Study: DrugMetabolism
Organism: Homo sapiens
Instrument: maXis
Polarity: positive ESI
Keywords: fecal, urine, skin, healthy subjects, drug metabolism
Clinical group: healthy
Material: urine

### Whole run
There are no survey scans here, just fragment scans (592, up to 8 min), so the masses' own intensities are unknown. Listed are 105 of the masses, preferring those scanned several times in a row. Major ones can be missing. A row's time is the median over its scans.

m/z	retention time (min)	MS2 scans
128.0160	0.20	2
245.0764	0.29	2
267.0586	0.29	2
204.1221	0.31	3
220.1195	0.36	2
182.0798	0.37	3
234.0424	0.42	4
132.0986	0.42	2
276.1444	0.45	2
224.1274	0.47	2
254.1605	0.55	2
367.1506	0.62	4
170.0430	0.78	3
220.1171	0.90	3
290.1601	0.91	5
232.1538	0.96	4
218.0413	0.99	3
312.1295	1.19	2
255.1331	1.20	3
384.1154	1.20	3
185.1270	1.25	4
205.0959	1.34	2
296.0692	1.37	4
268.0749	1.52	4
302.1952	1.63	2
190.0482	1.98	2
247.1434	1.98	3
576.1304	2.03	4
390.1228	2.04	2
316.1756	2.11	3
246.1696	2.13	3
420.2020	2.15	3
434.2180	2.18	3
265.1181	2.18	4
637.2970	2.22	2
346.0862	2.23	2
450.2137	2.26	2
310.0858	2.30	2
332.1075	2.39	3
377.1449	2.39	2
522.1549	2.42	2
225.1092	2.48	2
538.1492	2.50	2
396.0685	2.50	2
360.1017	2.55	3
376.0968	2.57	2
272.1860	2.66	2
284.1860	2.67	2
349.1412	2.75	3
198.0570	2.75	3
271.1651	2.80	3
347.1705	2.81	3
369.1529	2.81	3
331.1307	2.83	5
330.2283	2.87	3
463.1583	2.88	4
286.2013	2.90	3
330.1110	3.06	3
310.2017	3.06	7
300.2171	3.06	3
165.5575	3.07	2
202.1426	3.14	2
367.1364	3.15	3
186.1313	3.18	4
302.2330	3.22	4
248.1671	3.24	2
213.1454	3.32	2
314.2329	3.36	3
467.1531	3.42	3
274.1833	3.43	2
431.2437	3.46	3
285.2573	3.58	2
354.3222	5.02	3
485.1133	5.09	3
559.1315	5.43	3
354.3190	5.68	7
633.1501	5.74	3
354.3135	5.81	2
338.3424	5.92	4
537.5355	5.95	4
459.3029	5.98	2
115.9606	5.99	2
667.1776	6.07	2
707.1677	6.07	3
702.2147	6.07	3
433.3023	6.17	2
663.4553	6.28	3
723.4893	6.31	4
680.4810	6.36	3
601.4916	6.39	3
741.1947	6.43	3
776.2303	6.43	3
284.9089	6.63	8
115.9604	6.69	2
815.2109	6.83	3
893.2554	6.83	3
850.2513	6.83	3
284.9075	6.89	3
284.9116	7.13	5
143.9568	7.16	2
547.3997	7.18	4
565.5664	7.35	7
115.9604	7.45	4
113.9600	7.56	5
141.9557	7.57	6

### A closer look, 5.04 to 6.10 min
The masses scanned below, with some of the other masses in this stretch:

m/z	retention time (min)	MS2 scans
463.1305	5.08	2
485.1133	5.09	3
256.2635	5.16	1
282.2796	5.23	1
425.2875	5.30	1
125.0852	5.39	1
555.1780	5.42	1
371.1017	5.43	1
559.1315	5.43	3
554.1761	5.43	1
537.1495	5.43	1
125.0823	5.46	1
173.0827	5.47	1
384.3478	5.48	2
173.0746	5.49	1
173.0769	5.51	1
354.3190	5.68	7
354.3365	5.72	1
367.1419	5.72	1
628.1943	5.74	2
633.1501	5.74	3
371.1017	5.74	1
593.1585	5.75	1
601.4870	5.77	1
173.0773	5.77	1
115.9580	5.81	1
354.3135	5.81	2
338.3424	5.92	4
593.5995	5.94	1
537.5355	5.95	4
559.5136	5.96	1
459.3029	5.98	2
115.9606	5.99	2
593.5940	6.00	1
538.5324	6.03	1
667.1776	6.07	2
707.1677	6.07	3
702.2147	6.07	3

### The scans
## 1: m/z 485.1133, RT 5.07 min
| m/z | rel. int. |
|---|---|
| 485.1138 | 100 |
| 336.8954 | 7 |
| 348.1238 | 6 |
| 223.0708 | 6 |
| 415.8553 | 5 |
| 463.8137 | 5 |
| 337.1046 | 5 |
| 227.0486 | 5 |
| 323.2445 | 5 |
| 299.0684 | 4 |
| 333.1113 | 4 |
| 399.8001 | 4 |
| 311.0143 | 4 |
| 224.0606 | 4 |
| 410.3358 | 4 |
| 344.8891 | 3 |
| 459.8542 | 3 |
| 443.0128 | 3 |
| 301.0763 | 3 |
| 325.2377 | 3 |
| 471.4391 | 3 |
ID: Composition C23H21F3N2NaO3S+; not identified further. Another ion of the same compound would help confirm this.

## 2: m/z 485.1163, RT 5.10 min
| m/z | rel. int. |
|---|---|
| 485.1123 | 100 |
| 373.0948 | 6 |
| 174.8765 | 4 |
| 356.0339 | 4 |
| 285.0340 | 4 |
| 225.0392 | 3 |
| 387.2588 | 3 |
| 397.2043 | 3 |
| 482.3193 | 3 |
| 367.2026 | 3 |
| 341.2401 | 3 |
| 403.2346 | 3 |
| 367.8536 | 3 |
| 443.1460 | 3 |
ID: Tentative composition C23H21F3N2NaO3S+. Another ion of the same compound would help confirm this.

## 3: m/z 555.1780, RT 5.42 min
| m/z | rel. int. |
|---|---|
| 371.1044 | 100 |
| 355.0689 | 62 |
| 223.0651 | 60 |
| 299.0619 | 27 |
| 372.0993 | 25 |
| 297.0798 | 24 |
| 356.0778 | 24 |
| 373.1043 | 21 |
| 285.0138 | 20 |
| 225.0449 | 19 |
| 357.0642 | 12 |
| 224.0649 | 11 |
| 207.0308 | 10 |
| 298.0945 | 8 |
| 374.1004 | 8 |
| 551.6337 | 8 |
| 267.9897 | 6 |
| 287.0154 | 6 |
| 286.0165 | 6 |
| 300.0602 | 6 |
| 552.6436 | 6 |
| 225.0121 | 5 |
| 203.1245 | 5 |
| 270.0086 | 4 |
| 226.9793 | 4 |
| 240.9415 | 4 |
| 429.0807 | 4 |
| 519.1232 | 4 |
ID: Reads as siloxane background ion.

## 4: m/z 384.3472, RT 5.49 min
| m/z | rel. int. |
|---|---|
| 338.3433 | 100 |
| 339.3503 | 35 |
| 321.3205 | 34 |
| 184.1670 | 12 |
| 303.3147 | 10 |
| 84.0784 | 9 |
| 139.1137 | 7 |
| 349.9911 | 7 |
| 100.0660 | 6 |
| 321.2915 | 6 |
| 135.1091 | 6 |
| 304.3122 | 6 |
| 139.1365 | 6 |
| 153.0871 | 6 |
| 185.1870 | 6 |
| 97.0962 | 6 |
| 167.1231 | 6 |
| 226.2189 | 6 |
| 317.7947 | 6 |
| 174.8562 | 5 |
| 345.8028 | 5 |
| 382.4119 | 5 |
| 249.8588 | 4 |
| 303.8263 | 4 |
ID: Tentative composition C23H46NO3+.
Candidates for C23H45NO3 [M+H]+, with the chance of each:
  10% 2-amino-8-oxotricosanoic acid, CCCCCCCCCCCCCCCC(=O)CCCCCC(N)C(=O)O
  90% not listed
Peaks:
  338.3433 C22H44NO+
  184.1670 C11H22NO+

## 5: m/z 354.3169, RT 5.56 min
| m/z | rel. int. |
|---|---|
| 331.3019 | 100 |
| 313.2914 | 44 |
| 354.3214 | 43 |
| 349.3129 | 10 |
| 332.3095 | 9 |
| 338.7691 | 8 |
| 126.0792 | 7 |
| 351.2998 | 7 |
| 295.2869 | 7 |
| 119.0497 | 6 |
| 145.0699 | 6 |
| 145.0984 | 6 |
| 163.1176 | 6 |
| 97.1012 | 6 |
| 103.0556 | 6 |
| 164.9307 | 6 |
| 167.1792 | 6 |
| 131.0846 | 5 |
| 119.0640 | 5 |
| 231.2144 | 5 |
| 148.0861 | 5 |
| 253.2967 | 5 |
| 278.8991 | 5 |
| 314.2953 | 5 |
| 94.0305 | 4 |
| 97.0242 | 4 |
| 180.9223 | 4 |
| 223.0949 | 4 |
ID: Fragments with one fitting formula: 167.1792 C12H23+, 97.1012 C7H13+.

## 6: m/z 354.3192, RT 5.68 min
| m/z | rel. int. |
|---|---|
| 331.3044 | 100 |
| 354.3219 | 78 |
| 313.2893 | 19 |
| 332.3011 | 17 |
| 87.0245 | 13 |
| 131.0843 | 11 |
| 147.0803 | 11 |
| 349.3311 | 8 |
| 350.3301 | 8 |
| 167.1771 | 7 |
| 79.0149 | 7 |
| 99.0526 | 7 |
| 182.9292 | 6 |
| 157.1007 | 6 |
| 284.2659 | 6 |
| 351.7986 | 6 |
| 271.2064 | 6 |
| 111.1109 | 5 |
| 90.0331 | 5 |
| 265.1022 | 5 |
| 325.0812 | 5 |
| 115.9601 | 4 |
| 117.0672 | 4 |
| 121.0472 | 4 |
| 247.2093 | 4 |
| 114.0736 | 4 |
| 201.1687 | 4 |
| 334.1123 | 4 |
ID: Fragments with one fitting formula: 167.1771 C12H23+.

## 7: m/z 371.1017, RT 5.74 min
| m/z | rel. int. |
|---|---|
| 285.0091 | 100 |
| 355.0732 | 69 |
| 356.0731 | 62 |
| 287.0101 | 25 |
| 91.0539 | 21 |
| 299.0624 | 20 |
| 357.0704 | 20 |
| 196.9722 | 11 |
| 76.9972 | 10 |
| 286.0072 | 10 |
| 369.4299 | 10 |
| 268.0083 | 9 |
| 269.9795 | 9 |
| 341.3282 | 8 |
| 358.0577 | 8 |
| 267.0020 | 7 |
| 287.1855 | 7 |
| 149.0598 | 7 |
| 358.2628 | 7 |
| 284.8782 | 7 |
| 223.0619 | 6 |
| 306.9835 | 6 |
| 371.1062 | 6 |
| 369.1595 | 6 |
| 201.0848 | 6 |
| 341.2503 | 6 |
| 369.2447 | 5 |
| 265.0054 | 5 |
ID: Reads as siloxane background ion.

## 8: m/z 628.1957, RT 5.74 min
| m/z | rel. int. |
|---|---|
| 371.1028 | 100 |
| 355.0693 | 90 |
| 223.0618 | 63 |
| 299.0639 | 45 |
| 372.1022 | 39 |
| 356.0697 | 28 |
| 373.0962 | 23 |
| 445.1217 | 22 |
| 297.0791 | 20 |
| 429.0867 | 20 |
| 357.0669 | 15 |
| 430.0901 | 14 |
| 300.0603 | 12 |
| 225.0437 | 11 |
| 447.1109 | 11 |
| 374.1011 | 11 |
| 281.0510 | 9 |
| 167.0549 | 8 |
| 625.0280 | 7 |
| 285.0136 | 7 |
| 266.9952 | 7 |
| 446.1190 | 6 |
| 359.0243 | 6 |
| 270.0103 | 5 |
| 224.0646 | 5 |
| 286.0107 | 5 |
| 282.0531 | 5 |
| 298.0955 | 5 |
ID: Reads as siloxane background ion.

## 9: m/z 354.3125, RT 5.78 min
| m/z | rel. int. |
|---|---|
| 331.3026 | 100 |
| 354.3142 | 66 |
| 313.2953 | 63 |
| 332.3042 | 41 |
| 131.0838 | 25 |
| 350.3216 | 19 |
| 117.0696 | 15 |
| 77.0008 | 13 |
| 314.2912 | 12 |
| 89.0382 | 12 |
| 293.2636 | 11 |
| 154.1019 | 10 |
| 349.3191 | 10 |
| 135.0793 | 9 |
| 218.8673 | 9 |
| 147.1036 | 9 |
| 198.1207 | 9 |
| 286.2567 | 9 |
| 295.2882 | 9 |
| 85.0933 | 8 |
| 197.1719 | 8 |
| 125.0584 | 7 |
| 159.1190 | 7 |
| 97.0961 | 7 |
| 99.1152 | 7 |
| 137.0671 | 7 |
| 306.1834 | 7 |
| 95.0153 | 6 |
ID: Fragments with one fitting formula: 117.0696 C9H9+, 99.1152 C7H15+.

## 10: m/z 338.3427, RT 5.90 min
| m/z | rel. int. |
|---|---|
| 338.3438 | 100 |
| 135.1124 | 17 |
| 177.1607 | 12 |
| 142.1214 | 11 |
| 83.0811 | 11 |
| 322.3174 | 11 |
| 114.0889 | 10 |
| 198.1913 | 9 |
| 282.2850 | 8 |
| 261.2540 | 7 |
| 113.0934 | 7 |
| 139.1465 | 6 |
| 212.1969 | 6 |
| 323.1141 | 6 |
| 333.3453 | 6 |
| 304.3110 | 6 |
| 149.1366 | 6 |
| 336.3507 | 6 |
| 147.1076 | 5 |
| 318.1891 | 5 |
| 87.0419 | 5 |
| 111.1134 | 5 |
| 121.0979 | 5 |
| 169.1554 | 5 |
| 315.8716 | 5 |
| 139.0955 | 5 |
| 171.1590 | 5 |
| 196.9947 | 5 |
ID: Composition C22H44NO+; not identified further. This scan alone may not settle the call.

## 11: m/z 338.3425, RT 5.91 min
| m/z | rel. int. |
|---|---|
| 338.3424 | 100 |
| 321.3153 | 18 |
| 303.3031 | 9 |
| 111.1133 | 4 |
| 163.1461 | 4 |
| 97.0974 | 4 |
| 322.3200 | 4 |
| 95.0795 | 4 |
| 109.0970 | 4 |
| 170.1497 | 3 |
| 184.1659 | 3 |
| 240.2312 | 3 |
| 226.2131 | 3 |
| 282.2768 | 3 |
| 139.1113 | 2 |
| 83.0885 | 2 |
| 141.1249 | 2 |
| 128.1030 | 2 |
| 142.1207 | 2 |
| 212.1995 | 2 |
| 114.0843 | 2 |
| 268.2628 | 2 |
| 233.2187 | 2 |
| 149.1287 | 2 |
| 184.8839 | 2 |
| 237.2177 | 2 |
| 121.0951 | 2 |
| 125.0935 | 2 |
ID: Likely the lipid FA 22:1 amide (C22H43NO, [M+H]+).
Peaks:
  338.3424 C22H44NO+ precursor
  321.3153 C22H41O+
  303.3031 C22H39+
  282.2768 C18H36NO+
  268.2628 C17H34NO+
  240.2312 C15H30NO+
  237.2177 C16H29O+
  212.1995 C13H26NO+
  163.1461 C12H19+
  142.1207 C8H16NO+
  139.1113 C9H15O+

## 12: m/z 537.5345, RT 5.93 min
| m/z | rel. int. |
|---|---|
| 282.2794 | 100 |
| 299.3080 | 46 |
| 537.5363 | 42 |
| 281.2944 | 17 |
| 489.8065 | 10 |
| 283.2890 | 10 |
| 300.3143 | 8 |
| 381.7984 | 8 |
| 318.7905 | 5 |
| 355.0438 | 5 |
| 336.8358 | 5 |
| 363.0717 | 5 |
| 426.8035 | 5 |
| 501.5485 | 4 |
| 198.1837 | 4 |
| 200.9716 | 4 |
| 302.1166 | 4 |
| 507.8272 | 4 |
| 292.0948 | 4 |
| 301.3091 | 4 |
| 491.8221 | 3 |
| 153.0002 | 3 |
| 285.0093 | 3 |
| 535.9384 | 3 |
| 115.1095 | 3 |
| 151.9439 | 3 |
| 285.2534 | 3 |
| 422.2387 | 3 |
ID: Tentative composition C34H69N2O2+.
Candidates for C34H68N2O2 [M+H]+, with the chance of each:
  39% N-[2-(hexadecanoylamino)ethyl]hexadecanamide, CCCCCCCCCCCCCCCC(=O)NCCNC(=O)CCCCCCCCCCCCCCC
  5% 2-hexyl-N-[2-(2-hexyldecanoylamino)ethyl]decanamide, CCCCCCCCC(CCCCCC)C(=O)NCCNC(=O)C(CCCCCC)CCCCCCCC
  56% not listed
Peaks:
  537.5363 C34H69N2O2+ precursor
  282.2794 C18H36NO+
  281.2944 C18H37N2+
  198.1837 C12H24NO+

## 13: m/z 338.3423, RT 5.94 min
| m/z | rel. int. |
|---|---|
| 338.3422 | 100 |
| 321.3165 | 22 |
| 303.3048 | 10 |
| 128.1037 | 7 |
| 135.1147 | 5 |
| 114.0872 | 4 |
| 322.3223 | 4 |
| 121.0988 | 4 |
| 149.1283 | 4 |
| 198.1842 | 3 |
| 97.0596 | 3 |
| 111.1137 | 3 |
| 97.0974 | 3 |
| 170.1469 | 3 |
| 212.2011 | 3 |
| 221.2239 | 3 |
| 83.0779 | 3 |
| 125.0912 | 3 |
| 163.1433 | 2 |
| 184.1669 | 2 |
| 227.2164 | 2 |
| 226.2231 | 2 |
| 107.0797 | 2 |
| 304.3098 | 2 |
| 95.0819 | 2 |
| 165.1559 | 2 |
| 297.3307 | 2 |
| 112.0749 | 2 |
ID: Likely the lipid FA 22:1 amide (C22H43NO, [M+H]+).
Peaks:
  338.3422 C22H44NO+ precursor
  321.3165 C22H41O+
  303.3048 C22H39+
  221.2239 C16H29+
  212.2011 C13H26NO+
  198.1842 C12H24NO+
  184.1669 C11H22NO+
  135.1147 C10H15+
  112.0749 C6H10NO+

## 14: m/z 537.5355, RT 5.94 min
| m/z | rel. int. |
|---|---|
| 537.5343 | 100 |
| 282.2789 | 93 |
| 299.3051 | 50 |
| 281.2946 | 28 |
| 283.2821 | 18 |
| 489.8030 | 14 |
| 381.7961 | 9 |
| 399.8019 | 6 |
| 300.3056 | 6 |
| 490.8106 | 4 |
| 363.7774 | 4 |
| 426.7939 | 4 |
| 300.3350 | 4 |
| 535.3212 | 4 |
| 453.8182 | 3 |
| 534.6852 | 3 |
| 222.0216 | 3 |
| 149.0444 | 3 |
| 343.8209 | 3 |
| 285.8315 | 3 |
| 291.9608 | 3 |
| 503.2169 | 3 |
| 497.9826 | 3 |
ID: Tentatively N-[2-(hexadecanoylamino)ethyl]hexadecanamide, CCCCCCCCCCCCCCCC(=O)NCCNC(=O)CCCCCCCCCCCCCCC or a related isomer (C34H68N2O2, [M+H]+). Class: Fatty Acyls. This scan alone may not settle the call.
Peaks:
  537.5343 C34H69N2O2+ precursor
  299.3051 C18H39N2O+
  282.2789 C18H36NO+
  281.2946 C18H37N2+

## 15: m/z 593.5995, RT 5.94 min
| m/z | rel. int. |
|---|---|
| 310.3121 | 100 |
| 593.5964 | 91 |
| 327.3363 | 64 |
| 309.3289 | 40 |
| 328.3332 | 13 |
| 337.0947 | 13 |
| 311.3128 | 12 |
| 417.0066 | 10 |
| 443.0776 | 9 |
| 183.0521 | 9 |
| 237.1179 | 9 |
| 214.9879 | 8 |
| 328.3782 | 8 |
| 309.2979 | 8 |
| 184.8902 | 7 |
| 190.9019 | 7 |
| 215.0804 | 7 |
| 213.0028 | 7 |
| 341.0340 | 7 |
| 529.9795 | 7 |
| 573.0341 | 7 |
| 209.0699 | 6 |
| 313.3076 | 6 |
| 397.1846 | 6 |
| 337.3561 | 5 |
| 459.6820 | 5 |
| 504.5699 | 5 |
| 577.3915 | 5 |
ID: Tentative composition C38H77N2O2+.
Candidates for C38H76N2O2 [M+H]+, with the chance of each:
  40% CCCCCCCCCCCCCCCCCC(=O)NCCNC(=O)CCCCCCCCCCCCCCCCC
  4% CC(C)CCCCCCCCCCCCCCC(=O)NCCNC(=O)CCCCCCCCCCCCCCC(C)C
  56% not listed
Peaks:
  593.5964 C38H77N2O2+ precursor
  337.3561 C22H45N2+
  327.3363 C20H43N2O+
  313.3076 C20H41O2+
  310.3121 C20H40NO+

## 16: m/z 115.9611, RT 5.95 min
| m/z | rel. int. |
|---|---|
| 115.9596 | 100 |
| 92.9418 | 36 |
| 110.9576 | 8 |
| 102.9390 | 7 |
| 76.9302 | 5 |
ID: Reads as inorganic or metal-containing ion. This scan alone may not settle the call.

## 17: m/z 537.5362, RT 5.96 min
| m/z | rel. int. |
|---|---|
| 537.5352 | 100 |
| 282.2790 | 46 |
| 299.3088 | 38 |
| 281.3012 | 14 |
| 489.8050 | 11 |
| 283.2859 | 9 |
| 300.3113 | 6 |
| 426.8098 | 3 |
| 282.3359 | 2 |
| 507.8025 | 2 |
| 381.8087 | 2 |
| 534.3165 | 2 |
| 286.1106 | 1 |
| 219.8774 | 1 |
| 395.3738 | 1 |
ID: Tentative composition C34H69N2O2+.

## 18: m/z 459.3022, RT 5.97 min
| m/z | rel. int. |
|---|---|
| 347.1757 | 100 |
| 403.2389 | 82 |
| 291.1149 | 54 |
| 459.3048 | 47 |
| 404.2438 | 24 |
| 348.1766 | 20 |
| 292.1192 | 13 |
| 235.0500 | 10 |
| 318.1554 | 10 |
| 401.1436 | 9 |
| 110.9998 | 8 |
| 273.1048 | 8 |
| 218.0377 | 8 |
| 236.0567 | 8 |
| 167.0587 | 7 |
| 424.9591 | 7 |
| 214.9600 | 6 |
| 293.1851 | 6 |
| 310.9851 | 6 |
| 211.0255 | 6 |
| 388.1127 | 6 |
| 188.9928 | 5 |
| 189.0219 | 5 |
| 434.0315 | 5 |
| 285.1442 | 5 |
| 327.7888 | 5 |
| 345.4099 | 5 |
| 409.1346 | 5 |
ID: Tentatively bis(2,4-ditert-butylphenyl) hydrogen phosphite, CC(C)(C)c1ccc(OP(O)Oc2ccc(C(C)(C)C)cc2C(C)(C)C)c(C(C)(C)C)c1 (C28H43O3P, [M+H]+). Class: Benzene and substituted derivatives.
Candidates for C28H43O3P [M+H]+, with the chance of each:
  51% bis(2,4-ditert-butylphenyl) hydrogen phosphite, CC(C)(C)c1ccc(OP(O)Oc2ccc(C(C)(C)C)cc2C(C)(C)C)c(C(C)(C)C)c1
  3% bis(2,6-ditert-butylphenyl) hydrogen phosphite, CC(C)(C)c1cccc(C(C)(C)C)c1OP(O)Oc1c(C(C)(C)C)cccc1C(C)(C)C
  46% not listed
Peaks:
  459.3048 C28H44O3P+ precursor
  403.2389 C24H36O3P+
  347.1757 C20H28O3P+
  291.1149 C16H20O3P+
  235.0500 C12H12O3P+

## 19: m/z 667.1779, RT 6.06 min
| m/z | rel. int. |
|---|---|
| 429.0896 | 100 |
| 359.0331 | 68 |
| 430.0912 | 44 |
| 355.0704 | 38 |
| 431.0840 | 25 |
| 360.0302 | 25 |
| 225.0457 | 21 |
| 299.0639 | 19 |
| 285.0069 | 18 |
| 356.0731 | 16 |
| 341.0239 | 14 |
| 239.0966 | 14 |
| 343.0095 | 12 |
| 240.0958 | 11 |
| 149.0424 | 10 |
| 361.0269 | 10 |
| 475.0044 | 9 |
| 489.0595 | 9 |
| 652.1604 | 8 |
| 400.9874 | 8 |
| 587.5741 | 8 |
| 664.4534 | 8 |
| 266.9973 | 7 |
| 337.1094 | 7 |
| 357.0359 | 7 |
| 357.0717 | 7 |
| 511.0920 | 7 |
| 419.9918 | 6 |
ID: Reads as siloxane background ion.

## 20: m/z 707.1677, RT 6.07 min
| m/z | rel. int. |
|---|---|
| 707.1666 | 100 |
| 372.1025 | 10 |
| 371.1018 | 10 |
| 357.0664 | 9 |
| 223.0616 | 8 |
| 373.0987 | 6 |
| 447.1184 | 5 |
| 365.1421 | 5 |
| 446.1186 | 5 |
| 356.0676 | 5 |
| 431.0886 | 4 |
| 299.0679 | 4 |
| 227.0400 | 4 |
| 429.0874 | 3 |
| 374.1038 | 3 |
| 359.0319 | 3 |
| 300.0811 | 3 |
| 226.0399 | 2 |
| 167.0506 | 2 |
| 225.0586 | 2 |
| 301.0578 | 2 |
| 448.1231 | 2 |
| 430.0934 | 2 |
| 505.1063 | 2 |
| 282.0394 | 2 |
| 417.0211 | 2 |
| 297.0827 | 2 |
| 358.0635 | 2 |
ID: Formula candidates: C32H35O16S+ 0.11.

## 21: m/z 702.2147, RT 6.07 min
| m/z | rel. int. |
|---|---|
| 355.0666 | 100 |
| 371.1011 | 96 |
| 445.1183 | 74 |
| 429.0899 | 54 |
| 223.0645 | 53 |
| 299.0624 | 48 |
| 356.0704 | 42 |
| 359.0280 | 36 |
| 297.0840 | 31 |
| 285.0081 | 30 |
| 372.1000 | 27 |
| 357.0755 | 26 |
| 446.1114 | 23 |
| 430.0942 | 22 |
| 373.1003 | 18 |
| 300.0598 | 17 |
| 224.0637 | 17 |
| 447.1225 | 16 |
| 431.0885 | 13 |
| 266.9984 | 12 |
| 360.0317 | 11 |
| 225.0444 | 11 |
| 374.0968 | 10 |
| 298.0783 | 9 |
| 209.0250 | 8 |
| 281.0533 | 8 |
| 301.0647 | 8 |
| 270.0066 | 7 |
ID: Reads as siloxane background ion.

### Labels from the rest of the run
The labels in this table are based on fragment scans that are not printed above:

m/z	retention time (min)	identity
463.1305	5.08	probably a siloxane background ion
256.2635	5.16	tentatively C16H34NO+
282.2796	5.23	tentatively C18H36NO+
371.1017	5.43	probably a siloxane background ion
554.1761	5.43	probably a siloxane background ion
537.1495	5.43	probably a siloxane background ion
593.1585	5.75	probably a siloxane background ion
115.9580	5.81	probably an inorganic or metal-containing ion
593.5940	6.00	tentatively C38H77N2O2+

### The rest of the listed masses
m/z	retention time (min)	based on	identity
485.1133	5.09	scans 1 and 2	probably C23H21F3N2NaO3S+
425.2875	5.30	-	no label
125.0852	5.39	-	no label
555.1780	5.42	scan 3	probably a siloxane background ion
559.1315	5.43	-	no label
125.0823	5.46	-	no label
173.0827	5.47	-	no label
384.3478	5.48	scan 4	tentatively C23H46NO3+
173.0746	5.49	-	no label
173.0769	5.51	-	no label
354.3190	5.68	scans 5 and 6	no label
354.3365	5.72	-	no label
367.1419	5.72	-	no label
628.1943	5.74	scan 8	probably a siloxane background ion
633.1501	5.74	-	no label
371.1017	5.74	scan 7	probably a siloxane background ion
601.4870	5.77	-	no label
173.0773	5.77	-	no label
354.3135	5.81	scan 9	no label
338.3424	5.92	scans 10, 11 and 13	likely FA 22:1 amide, C22H43NO [M+H]+, usually a lab contaminant
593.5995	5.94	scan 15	tentatively C38H77N2O2+
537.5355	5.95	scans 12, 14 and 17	tentatively N-[2-(hexadecanoylamino)ethyl]hexadecanamide or an isomer, C34H68N2O2 [M+H]+, usually a lab contaminant
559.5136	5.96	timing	probably [M+Na]+ of the molecule that gives 537.5355 (tentatively N-[2-(hexadecanoylamino)ethyl]hexadecanamide or an isomer), usually a lab contaminant
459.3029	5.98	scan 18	tentatively bis(2,4-ditert-butylphenyl) hydrogen phosphite, C28H43O3P [M+H]+, usually a lab contaminant
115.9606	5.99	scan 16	probably an inorganic or metal-containing ion
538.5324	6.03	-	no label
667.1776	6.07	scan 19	probably a siloxane background ion
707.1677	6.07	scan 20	no label
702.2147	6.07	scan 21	probably a siloxane background ion

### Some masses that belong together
- At 5.95 min, 2 masses probably come from one molecule, tentatively N-[2-(hexadecanoylamino)ethyl]hexadecanamide or an isomer (C34H68N2O2), usually a lab contaminant: 537.5355 [M+H]+ and 559.5136 [M+Na]+.